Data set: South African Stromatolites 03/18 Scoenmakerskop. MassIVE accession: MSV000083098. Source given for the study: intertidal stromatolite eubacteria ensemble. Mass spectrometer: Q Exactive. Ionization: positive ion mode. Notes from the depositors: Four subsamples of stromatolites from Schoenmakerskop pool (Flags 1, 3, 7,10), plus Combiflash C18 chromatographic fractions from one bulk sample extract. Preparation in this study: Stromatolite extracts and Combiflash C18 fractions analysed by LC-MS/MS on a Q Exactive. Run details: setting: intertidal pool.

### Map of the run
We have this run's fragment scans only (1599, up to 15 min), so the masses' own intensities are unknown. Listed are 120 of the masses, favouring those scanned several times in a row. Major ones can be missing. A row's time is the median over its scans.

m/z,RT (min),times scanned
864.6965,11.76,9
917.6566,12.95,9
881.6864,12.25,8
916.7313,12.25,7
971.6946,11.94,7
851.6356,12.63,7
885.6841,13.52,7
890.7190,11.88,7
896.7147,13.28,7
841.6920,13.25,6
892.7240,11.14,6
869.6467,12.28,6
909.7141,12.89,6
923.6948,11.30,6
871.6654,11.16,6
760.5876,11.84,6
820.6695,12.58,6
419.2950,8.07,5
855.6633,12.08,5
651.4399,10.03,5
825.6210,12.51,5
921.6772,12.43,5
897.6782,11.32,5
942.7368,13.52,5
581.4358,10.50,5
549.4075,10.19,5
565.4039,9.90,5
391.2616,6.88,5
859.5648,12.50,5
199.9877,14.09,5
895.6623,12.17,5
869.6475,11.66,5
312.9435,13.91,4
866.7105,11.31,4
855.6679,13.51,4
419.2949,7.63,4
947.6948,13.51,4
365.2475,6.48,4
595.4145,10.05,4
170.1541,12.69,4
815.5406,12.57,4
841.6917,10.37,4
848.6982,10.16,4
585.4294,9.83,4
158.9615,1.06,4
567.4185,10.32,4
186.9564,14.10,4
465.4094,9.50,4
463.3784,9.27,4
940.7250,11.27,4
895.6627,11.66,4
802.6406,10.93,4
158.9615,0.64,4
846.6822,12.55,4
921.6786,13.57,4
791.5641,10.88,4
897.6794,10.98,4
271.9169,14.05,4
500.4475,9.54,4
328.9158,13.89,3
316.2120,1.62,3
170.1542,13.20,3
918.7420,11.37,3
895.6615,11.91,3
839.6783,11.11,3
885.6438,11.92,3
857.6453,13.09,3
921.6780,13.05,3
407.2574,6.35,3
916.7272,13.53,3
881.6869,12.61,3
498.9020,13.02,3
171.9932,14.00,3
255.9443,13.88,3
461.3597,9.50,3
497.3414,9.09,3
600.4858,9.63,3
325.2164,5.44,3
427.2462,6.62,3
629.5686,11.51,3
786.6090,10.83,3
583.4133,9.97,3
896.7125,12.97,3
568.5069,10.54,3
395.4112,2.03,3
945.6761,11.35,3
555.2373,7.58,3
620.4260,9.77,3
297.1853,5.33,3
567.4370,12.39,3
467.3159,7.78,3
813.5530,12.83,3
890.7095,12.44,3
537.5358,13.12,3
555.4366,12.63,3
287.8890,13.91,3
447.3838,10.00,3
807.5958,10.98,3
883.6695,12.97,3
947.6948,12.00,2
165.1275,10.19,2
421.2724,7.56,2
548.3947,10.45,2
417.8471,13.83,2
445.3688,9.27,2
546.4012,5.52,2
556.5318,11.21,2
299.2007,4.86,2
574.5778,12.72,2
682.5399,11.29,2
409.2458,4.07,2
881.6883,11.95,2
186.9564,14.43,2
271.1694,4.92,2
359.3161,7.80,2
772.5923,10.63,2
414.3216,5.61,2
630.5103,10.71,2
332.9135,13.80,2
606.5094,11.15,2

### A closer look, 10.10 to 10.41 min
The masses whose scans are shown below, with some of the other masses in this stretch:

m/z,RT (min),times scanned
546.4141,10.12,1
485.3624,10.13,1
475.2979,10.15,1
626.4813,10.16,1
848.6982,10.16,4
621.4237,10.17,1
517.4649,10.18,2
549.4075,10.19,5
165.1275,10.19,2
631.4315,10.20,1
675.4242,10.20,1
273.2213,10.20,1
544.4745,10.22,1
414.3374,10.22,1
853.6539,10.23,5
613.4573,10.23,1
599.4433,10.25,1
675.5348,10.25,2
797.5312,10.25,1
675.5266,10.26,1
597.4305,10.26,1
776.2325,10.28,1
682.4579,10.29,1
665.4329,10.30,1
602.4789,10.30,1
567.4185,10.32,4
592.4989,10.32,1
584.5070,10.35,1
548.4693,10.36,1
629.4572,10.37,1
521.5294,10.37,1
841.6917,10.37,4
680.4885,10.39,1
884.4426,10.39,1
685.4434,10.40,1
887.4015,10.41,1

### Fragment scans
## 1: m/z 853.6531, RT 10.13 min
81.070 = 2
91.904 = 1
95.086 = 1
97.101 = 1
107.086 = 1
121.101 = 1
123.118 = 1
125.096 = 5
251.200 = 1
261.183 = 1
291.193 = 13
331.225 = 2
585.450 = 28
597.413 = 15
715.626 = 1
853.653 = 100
Best ion formula, uncertain: C51H90NaO8+.
Assigned peaks:
  m/z 853.653 C51H90NaO8+ (precursor)
  m/z 597.413 C35H58NaO6+
  m/z 585.450 C35H62NaO5+
  m/z 331.225 C19H32NaO3+
  m/z 291.193 C16H28NaO3+
  m/z 261.183 C15H26NaO2+
  m/z 125.096 C8H13O+
  m/z 107.086 C8H11+
  m/z 95.086 C7H11+
  m/z 81.070 C6H9+

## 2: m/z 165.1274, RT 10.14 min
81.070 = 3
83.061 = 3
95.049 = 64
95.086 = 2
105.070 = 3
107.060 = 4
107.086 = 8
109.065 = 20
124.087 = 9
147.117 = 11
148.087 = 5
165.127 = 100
Ion formula C11H17O+; adduct and structure open.
Assigned peaks:
  m/z 165.127 C11H17O+ (precursor)
  m/z 147.117 C11H15+ (H2O lost)
  m/z 109.065 C7H9O+ (C4H8 lost)
  m/z 107.086 C8H11+ (C3H6O lost)
  m/z 105.070 C8H9+ (C3H8O lost)
  m/z 95.049 C6H7O+ (C5H10 lost)

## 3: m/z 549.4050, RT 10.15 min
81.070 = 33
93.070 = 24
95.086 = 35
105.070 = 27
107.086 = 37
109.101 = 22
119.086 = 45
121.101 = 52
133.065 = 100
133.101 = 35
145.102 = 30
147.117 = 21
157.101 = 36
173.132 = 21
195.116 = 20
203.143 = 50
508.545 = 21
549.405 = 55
Formula only (level 4): C38H54O, [M+Na]+.
Assigned peaks:
  m/z 549.405 C38H54NaO+ (precursor)
  m/z 203.143 C14H19O+
  m/z 195.116 C15H15+
  m/z 173.132 C13H17+
  m/z 157.101 C12H13+
  m/z 147.117 C11H15+
  m/z 145.102 C11H13+
  m/z 133.101 C10H13+
  m/z 133.065 C9H9O+
  m/z 119.086 C9H11+
  m/z 109.101 C8H13+
  m/z 107.086 C8H11+
  m/z 105.070 C8H9+
  m/z 95.086 C7H11+
  m/z 93.070 C7H9+
  m/z 81.070 C6H9+

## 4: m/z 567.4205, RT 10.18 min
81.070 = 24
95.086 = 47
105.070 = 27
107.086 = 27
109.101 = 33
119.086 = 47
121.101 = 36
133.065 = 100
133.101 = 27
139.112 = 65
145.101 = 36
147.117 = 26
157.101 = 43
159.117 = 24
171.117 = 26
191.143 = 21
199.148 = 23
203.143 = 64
C40H55O2+; most likely C40H54O2 as [M+H]+. No structure assigned. Likely class: Prenol lipids.
Structure candidates for C40H54O2 [M+H]+, most likely first:
  3'-Hydroxyechinenone, CC(C=CC=C(C)C=CC1=C(C)CC(O)CC1(C)C)=CC=CC=C(C)C=CC=C(C)C=CC1=C(C)C(=O)CCC1(C)C: 0.17
  4'-hydroxyechinenone, CC(C=CC=C(C)C=CC1=C(C)C(=O)CCC1(C)C)=CC=CC=C(C)C=CC=C(C)C=CC1=C(C)C(O)CCC1(C)C: 0.10
  CC(C=CC=C(C)C=CC1=C(C)C(=O)CCC1(C)C)=CC=CC=C(C)C=CC=C(C)C=CC1=C(C)CCC(O)C1(C)C: 0.04
  something else: 0.69
Assigned peaks:
  m/z 203.143 C14H19O+
  m/z 199.148 C15H19+
  m/z 191.143 C13H19O+
  m/z 171.117 C13H15+
  m/z 159.117 C12H15+
  m/z 157.101 C12H13+
  m/z 147.117 C11H15+
  m/z 145.101 C11H13+
  m/z 139.112 C9H15O+
  m/z 133.101 C10H13+
  m/z 133.065 C9H9O+
  m/z 119.086 C9H11+
  m/z 109.101 C8H13+
  m/z 107.086 C8H11+
  m/z 105.070 C8H9+
  m/z 95.086 C7H11+
  m/z 81.070 C6H9+

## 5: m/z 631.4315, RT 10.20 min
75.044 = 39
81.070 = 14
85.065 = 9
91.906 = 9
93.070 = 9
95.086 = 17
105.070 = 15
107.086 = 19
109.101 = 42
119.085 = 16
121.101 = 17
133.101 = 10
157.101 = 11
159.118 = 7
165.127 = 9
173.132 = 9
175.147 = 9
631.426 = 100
Low-mass fragments fit 173.132 C13H17+, 157.101 C12H13+, 133.101 C10H13+, 119.085 C9H11+, 109.101 C8H13+, 107.086 C8H11+, 105.070 C8H9+, 95.086 C7H11+, 93.070 C7H9+, 85.065 C5H9O+, 81.070 C6H9+, 75.044 C3H7O2+. Candidate ion formulas, none certain: C36H59N2O7+, score 0.39.

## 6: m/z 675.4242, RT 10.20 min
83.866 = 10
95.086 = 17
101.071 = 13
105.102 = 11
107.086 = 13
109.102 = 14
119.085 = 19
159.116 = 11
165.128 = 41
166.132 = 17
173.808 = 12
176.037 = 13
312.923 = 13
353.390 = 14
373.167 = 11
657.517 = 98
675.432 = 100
Low-mass fragments fit 165.128 C11H17O+, 119.085 C9H11+, 109.102 C8H13+, 107.086 C8H11+, 105.102 C4H13N2O+, 101.071 C4H9N2O+, 95.086 C7H11+.

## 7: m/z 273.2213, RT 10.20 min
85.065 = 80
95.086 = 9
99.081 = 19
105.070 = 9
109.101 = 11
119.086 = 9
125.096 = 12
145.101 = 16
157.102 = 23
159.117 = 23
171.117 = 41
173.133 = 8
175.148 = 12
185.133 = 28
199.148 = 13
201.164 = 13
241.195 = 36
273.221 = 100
Ion formula C19H29O+; adduct and structure open.
Assigned peaks:
  m/z 273.221 C19H29O+ (precursor)
  m/z 241.195 C18H25+ (CH4O lost)
  m/z 201.164 C15H21+ (C4H8O lost)
  m/z 199.148 C15H19+ (C4H10O lost)
  m/z 185.133 C14H17+ (C5H12O lost)
  m/z 175.148 C13H19+ (C6H10O lost)
  m/z 173.133 C13H17+
  m/z 171.117 C13H15+
  m/z 159.117 C12H15+
  m/z 157.102 C12H13+
  m/z 145.101 C11H13+
  m/z 125.096 C8H13O+
  m/z 119.086 C9H11+
  m/z 109.101 C8H13+
  m/z 105.070 C8H9+
  m/z 99.081 C6H11O+
  m/z 95.086 C7H11+
  m/z 85.065 C5H9O+

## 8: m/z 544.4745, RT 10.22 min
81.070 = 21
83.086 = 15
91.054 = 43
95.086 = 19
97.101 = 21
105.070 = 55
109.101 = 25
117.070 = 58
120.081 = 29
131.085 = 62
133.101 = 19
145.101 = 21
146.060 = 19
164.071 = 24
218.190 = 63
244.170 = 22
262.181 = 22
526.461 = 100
Best ion formula, uncertain: C35H62NO3+. This scan alone may not settle the call.
Assigned peaks:
  m/z 526.461 C35H60NO2+ (H2O lost)
  m/z 262.181 C16H24NO2+
  m/z 244.170 C16H22NO+
  m/z 218.190 C15H24N+
  m/z 164.071 C9H10NO2+
  m/z 146.060 C9H8NO+
  m/z 145.101 C11H13+
  m/z 133.101 C10H13+
  m/z 131.085 C10H11+
  m/z 120.081 C8H10N+
  m/z 117.070 C9H9+
  m/z 109.101 C8H13+
  m/z 105.070 C8H9+
  m/z 97.101 C7H13+
  m/z 95.086 C7H11+
  m/z 91.054 C7H7+
  m/z 83.086 C6H11+
  m/z 81.070 C6H9+

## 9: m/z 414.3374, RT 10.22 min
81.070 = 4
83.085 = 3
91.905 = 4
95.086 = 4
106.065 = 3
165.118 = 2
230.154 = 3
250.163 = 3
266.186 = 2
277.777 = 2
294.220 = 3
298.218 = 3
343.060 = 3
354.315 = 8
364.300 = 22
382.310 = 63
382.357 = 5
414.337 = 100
Ion formula C27H44NO2+; adduct and structure open.
Assigned peaks:
  m/z 414.337 C27H44NO2+ (precursor)
  m/z 382.310 C26H40NO+ (CH4O lost)
  m/z 364.300 C26H38N+
  m/z 354.315 C25H40N+ (C2H4O2 lost)
  m/z 298.218 C20H28NO+
  m/z 230.154 C15H20NO+
  m/z 106.065 C7H8N+
  m/z 95.086 C7H11+
  m/z 83.085 C6H11+
  m/z 81.070 C6H9+

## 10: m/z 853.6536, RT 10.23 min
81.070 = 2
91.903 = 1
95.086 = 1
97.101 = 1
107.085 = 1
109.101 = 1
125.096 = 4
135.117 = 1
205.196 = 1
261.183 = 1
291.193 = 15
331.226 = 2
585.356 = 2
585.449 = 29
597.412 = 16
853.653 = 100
Best ion formula, uncertain: C51H90NaO8+.
Assigned peaks:
  m/z 853.653 C51H90NaO8+ (precursor)
  m/z 597.412 C35H58NaO6+
  m/z 585.449 C35H62NaO5+
  m/z 331.226 C19H32NaO3+
  m/z 291.193 C16H28NaO3+
  m/z 261.183 C15H26NaO2+
  m/z 125.096 C8H13O+
  m/z 95.086 C7H11+
  m/z 81.070 C6H9+

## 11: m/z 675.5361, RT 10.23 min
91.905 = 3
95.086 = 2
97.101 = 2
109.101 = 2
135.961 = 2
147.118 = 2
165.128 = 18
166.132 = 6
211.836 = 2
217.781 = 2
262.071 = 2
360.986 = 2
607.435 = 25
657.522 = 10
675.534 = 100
Low-mass fragments fit 165.128 C11H17O+, 109.101 C8H13+, 97.101 C7H13+, 95.086 C7H11+.

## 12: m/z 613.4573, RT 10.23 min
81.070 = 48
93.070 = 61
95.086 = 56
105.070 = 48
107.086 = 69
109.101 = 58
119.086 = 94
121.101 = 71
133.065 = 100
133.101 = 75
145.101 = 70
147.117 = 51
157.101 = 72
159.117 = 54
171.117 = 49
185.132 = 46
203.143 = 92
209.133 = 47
Low-mass fragments fit 171.117 C13H15+, 159.117 C12H15+, 157.101 C12H13+, 147.117 C11H15+, 145.101 C11H13+, 133.101 C10H13+, 119.086 C9H11+, 109.101 C8H13+, 107.086 C8H11+, 105.070 C8H9+, 95.086 C7H11+, 93.070 C7H9+, 81.070 C6H9+. Candidate ion formulas, none certain: C37H61N2O5+, score 0.22.

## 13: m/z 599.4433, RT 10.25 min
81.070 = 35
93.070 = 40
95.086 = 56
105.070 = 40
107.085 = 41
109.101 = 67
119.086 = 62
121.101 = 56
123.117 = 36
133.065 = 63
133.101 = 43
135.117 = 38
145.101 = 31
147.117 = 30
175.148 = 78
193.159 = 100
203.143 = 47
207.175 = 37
Low-mass fragments fit 147.117 C11H15+, 145.101 C11H13+, 135.117 C10H15+, 133.101 C10H13+, 123.117 C9H15+, 119.086 C9H11+, 109.101 C8H13+, 107.085 C8H11+, 105.070 C8H9+, 95.086 C7H11+, 93.070 C7H9+, 81.070 C6H9+. Candidate ion formulas, none certain: C34H64O6P+, score 0.46; C36H59N2O5+, score 0.25.

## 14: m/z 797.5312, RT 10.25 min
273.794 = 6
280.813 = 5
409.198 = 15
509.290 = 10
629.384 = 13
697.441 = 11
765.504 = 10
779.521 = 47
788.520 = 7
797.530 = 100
Losses from the precursor: H2O to 779.521, CH4O to 765.504.

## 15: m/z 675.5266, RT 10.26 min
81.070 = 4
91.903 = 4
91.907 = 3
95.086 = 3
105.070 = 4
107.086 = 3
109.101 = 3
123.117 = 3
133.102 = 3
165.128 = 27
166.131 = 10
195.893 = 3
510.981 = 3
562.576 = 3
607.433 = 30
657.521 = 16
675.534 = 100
Low-mass fragments fit 165.128 C11H17O+, 123.117 C9H15+, 109.101 C8H13+, 107.086 C8H11+, 105.070 C8H9+, 95.086 C7H11+, 81.070 C6H9+.

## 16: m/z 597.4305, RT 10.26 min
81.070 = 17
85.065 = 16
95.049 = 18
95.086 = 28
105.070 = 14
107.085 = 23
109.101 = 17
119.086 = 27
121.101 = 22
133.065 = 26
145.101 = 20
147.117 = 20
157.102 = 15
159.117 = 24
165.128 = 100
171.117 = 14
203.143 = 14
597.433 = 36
Best ion formula, uncertain: C41H57O3+.
Structure candidates for C41H56O3 [M+H]+, most likely first:
  COC(C)(C)C(O)C=CC(C)=CC=CC(C)=CC=CC(C)=CC=CC=C(C)C=CC=C(C)C=CC1=C(C)C(=O)CCC1(C)C (in silico): 0.06
  2'-methoxy-1'-hydroxy-beta,psi-caroten-4-one, COC(C=CC(C)=CC=CC(C)=CC=CC(C)=CC=CC=C(C)C=CC=C(C)C=CC1=C(C)C(=O)CCC1(C)C)C(C)(C)O: 0.05
  something else: 0.89
Assigned peaks:
  m/z 597.433 C41H57O3+ (precursor)
  m/z 203.143 C14H19O+
  m/z 171.117 C13H15+
  m/z 165.128 C11H17O+
  m/z 159.117 C12H15+
  m/z 157.102 C12H13+
  m/z 147.117 C11H15+
  m/z 145.101 C11H13+
  m/z 133.065 C9H9O+
  m/z 119.086 C9H11+
  m/z 109.101 C8H13+
  m/z 107.085 C8H11+
  m/z 105.070 C8H9+
  m/z 95.086 C7H11+
  m/z 95.049 C6H7O+
  m/z 85.065 C5H9O+
  m/z 81.070 C6H9+

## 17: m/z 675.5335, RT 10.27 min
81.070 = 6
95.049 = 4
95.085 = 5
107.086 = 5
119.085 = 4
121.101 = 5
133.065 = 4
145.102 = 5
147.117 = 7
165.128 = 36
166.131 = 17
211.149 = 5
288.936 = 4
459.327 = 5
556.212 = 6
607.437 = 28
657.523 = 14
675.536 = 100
Losses from the precursor: H2O to 657.523. Low-mass fragments fit 165.128 C11H17O+, 147.117 C11H15+, 145.102 C11H13+, 119.085 C9H11+, 107.086 C8H11+, 95.085 C7H11+, 95.049 C6H7O+, 81.070 C6H9+.

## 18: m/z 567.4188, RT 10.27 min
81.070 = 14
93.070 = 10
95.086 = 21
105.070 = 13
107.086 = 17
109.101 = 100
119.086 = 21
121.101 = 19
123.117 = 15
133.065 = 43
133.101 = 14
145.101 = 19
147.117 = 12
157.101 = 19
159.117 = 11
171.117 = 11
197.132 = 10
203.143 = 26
C40H55O2+; most likely C40H54O2 as [M+H]+. No structure assigned. Likely class: Prenol lipids.
Structure candidates for C40H54O2 [M+H]+, most likely first:
  3'-Hydroxyechinenone, CC(C=CC=C(C)C=CC1=C(C)CC(O)CC1(C)C)=CC=CC=C(C)C=CC=C(C)C=CC1=C(C)C(=O)CCC1(C)C: 0.17
  4'-hydroxyechinenone, CC(C=CC=C(C)C=CC1=C(C)C(=O)CCC1(C)C)=CC=CC=C(C)C=CC=C(C)C=CC1=C(C)C(O)CCC1(C)C: 0.10
  CC(C=CC=C(C)C=CC1=C(C)C(=O)CCC1(C)C)=CC=CC=C(C)C=CC=C(C)C=CC1=C(C)CCC(O)C1(C)C: 0.04
  something else: 0.69
Assigned peaks:
  m/z 203.143 C14H19O+
  m/z 197.132 C15H17+
  m/z 171.117 C13H15+
  m/z 159.117 C12H15+
  m/z 157.101 C12H13+
  m/z 147.117 C11H15+
  m/z 145.101 C11H13+
  m/z 133.101 C10H13+
  m/z 133.065 C9H9O+
  m/z 123.117 C9H15+
  m/z 119.086 C9H11+
  m/z 109.101 C8H13+
  m/z 107.086 C8H11+
  m/z 105.070 C8H9+
  m/z 95.086 C7H11+
  m/z 93.070 C7H9+
  m/z 81.070 C6H9+

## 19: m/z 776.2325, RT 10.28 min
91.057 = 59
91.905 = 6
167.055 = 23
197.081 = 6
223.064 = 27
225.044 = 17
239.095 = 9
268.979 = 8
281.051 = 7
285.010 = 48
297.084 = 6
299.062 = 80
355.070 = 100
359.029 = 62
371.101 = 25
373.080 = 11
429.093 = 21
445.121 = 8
Likely siloxane background ion.

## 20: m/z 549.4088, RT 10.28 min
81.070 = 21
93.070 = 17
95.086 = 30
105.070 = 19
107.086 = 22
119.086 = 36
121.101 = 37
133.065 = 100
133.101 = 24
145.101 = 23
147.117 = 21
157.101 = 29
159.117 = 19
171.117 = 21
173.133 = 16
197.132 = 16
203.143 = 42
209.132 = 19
Best ion formula, uncertain: C40H53O+.
Assigned peaks:
  m/z 209.132 C16H17+
  m/z 203.143 C14H19O+
  m/z 197.132 C15H17+
  m/z 173.133 C13H17+
  m/z 171.117 C13H15+
  m/z 159.117 C12H15+
  m/z 157.101 C12H13+
  m/z 147.117 C11H15+
  m/z 145.101 C11H13+
  m/z 133.101 C10H13+
  m/z 133.065 C9H9O+
  m/z 119.086 C9H11+
  m/z 107.086 C8H11+
  m/z 105.070 C8H9+
  m/z 95.086 C7H11+
  m/z 93.070 C7H9+
  m/z 81.070 C6H9+

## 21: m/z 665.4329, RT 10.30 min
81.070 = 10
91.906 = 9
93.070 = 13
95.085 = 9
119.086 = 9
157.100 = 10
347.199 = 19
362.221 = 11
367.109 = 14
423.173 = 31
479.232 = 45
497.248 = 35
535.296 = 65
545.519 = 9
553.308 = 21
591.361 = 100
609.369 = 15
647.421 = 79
Losses from the precursor: H2O to 647.421, C4H8 to 609.369. Low-mass fragments fit 119.086 C9H11+, 95.085 C7H11+, 93.070 C7H9+, 81.070 C6H9+.

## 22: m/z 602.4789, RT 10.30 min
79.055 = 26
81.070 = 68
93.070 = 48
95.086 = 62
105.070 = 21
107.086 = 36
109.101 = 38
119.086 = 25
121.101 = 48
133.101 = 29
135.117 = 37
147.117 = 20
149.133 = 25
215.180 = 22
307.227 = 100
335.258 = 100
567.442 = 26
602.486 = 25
diacylglycerol; DG 16:3_18:3; C37H60O5; [M+NH4]+.
Assigned peaks:
  m/z 567.442 C37H59O4+ (H2O + NH3 lost)
  m/z 335.258 C21H35O3+
  m/z 307.227 C19H31O3+
  m/z 215.180 C16H23+
  m/z 149.133 C11H17+
  m/z 147.117 C11H15+
  m/z 135.117 C10H15+
  m/z 133.101 C10H13+
  m/z 119.086 C9H11+
  m/z 109.101 C8H13+
  m/z 107.086 C8H11+
  m/z 105.070 C8H9+
  m/z 95.086 C7H11+
  m/z 93.070 C7H9+
  m/z 81.070 C6H9+
  m/z 79.055 C6H7+

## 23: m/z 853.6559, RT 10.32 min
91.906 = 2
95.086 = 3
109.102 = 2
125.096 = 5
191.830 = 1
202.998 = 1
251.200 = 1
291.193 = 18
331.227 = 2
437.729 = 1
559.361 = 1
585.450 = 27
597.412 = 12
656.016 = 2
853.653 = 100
Best ion formula, uncertain: C51H90NaO8+.
Assigned peaks:
  m/z 853.653 C51H90NaO8+ (precursor)
  m/z 597.412 C35H58NaO6+
  m/z 559.361 C31H52NaO7+
  m/z 331.227 C21H31O3+
  m/z 291.193 C16H28NaO3+
  m/z 251.200 C16H27O2+
  m/z 125.096 C8H13O+
  m/z 109.102 C8H13+
  m/z 95.086 C7H11+

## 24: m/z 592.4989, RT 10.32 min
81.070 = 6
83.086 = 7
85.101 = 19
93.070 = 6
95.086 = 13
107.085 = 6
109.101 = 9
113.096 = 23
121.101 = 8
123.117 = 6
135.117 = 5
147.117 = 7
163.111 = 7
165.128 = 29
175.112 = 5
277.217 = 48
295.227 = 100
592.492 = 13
Low-mass fragments fit 165.128 C11H17O+, 147.117 C11H15+, 135.117 C10H15+, 123.117 C9H15+, 113.096 C7H13O+, 109.101 C8H13+, 107.085 C8H11+, 95.086 C7H11+, 93.070 C7H9+, 85.101 C6H13+, 83.086 C6H11+, 81.070 C6H9+.

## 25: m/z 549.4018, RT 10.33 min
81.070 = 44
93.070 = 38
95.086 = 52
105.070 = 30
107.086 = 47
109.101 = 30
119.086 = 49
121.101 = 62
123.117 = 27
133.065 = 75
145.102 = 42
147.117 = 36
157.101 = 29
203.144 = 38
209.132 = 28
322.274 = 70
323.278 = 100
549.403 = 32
Low-mass fragments fit 157.101 C12H13+, 147.117 C11H15+, 145.102 C11H13+, 123.117 C9H15+, 119.086 C9H11+, 109.101 C8H13+, 107.086 C8H11+, 105.070 C8H9+, 95.086 C7H11+, 93.070 C7H9+, 81.070 C6H9+.

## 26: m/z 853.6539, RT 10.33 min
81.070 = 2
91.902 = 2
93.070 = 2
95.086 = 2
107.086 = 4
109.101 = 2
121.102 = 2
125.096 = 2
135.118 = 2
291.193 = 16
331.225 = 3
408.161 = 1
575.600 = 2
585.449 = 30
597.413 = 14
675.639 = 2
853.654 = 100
Best ion formula, uncertain: C51H90NaO8+.
Assigned peaks:
  m/z 853.654 C51H90NaO8+ (precursor)
  m/z 597.413 C35H58NaO6+
  m/z 585.449 C35H62NaO5+
  m/z 331.225 C19H32NaO3+
  m/z 291.193 C16H28NaO3+
  m/z 135.118 C10H15+
  m/z 125.096 C8H13O+
  m/z 109.101 C8H13+
  m/z 107.086 C8H11+
  m/z 95.086 C7H11+
  m/z 93.070 C7H9+
  m/z 81.070 C6H9+

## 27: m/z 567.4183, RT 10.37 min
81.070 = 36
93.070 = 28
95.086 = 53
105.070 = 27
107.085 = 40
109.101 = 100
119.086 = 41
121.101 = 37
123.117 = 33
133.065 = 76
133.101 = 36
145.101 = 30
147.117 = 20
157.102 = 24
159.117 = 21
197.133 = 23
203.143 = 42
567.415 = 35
Best ion formula, uncertain: C40H55O2+. This scan alone may not settle the call.
Assigned peaks:
  m/z 567.415 C40H55O2+ (precursor)
  m/z 203.143 C14H19O+
  m/z 197.133 C15H17+
  m/z 159.117 C12H15+
  m/z 157.102 C12H13+
  m/z 147.117 C11H15+
  m/z 145.101 C11H13+
  m/z 133.101 C10H13+
  m/z 133.065 C9H9O+
  m/z 123.117 C9H15+
  m/z 119.086 C9H11+
  m/z 109.101 C8H13+
  m/z 107.085 C8H11+
  m/z 105.070 C8H9+
  m/z 95.086 C7H11+
  m/z 93.070 C7H9+
  m/z 81.070 C6H9+

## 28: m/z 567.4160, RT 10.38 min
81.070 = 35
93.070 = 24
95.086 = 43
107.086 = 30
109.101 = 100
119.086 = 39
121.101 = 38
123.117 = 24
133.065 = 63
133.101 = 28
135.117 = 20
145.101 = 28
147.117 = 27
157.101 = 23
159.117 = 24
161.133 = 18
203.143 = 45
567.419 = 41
Low-mass fragments fit 161.133 C12H17+, 159.117 C12H15+, 157.101 C12H13+, 147.117 C11H15+, 145.101 C11H13+, 135.117 C10H15+, 133.101 C10H13+, 123.117 C9H15+, 119.086 C9H11+, 109.101 C8H13+, 107.086 C8H11+, 95.086 C7H11+, 93.070 C7H9+, 81.070 C6H9+.

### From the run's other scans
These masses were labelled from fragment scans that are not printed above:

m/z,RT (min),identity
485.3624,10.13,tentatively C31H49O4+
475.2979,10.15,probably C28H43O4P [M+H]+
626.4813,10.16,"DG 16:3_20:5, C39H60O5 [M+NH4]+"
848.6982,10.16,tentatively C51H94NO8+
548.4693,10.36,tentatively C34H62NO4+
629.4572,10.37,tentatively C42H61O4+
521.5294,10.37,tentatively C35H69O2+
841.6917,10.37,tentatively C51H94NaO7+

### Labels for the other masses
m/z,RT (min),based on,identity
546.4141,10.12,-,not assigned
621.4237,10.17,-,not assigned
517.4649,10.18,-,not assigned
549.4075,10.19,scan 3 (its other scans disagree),probably C38H54O [M+Na]+
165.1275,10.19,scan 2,C11H17O+
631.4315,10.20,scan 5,not assigned
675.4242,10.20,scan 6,not assigned
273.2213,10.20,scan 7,C19H29O+
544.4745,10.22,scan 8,tentatively C35H62NO3+
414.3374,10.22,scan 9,C27H44NO2+
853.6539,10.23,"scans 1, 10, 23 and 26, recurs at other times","tentatively C51H90NaO8+ (perhaps background, or a peak's tail)"
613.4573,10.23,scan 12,not assigned
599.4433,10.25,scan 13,not assigned
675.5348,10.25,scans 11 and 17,not assigned
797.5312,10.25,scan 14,not assigned
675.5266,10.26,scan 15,not assigned
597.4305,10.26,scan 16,tentatively C41H57O3+
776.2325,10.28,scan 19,probably a siloxane background ion
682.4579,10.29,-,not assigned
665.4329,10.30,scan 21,not assigned
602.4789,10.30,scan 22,"DG 16:3_18:3, C37H60O5 [M+NH4]+"
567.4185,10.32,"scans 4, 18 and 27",probably C40H54O2 [M+H]+
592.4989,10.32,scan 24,not assigned
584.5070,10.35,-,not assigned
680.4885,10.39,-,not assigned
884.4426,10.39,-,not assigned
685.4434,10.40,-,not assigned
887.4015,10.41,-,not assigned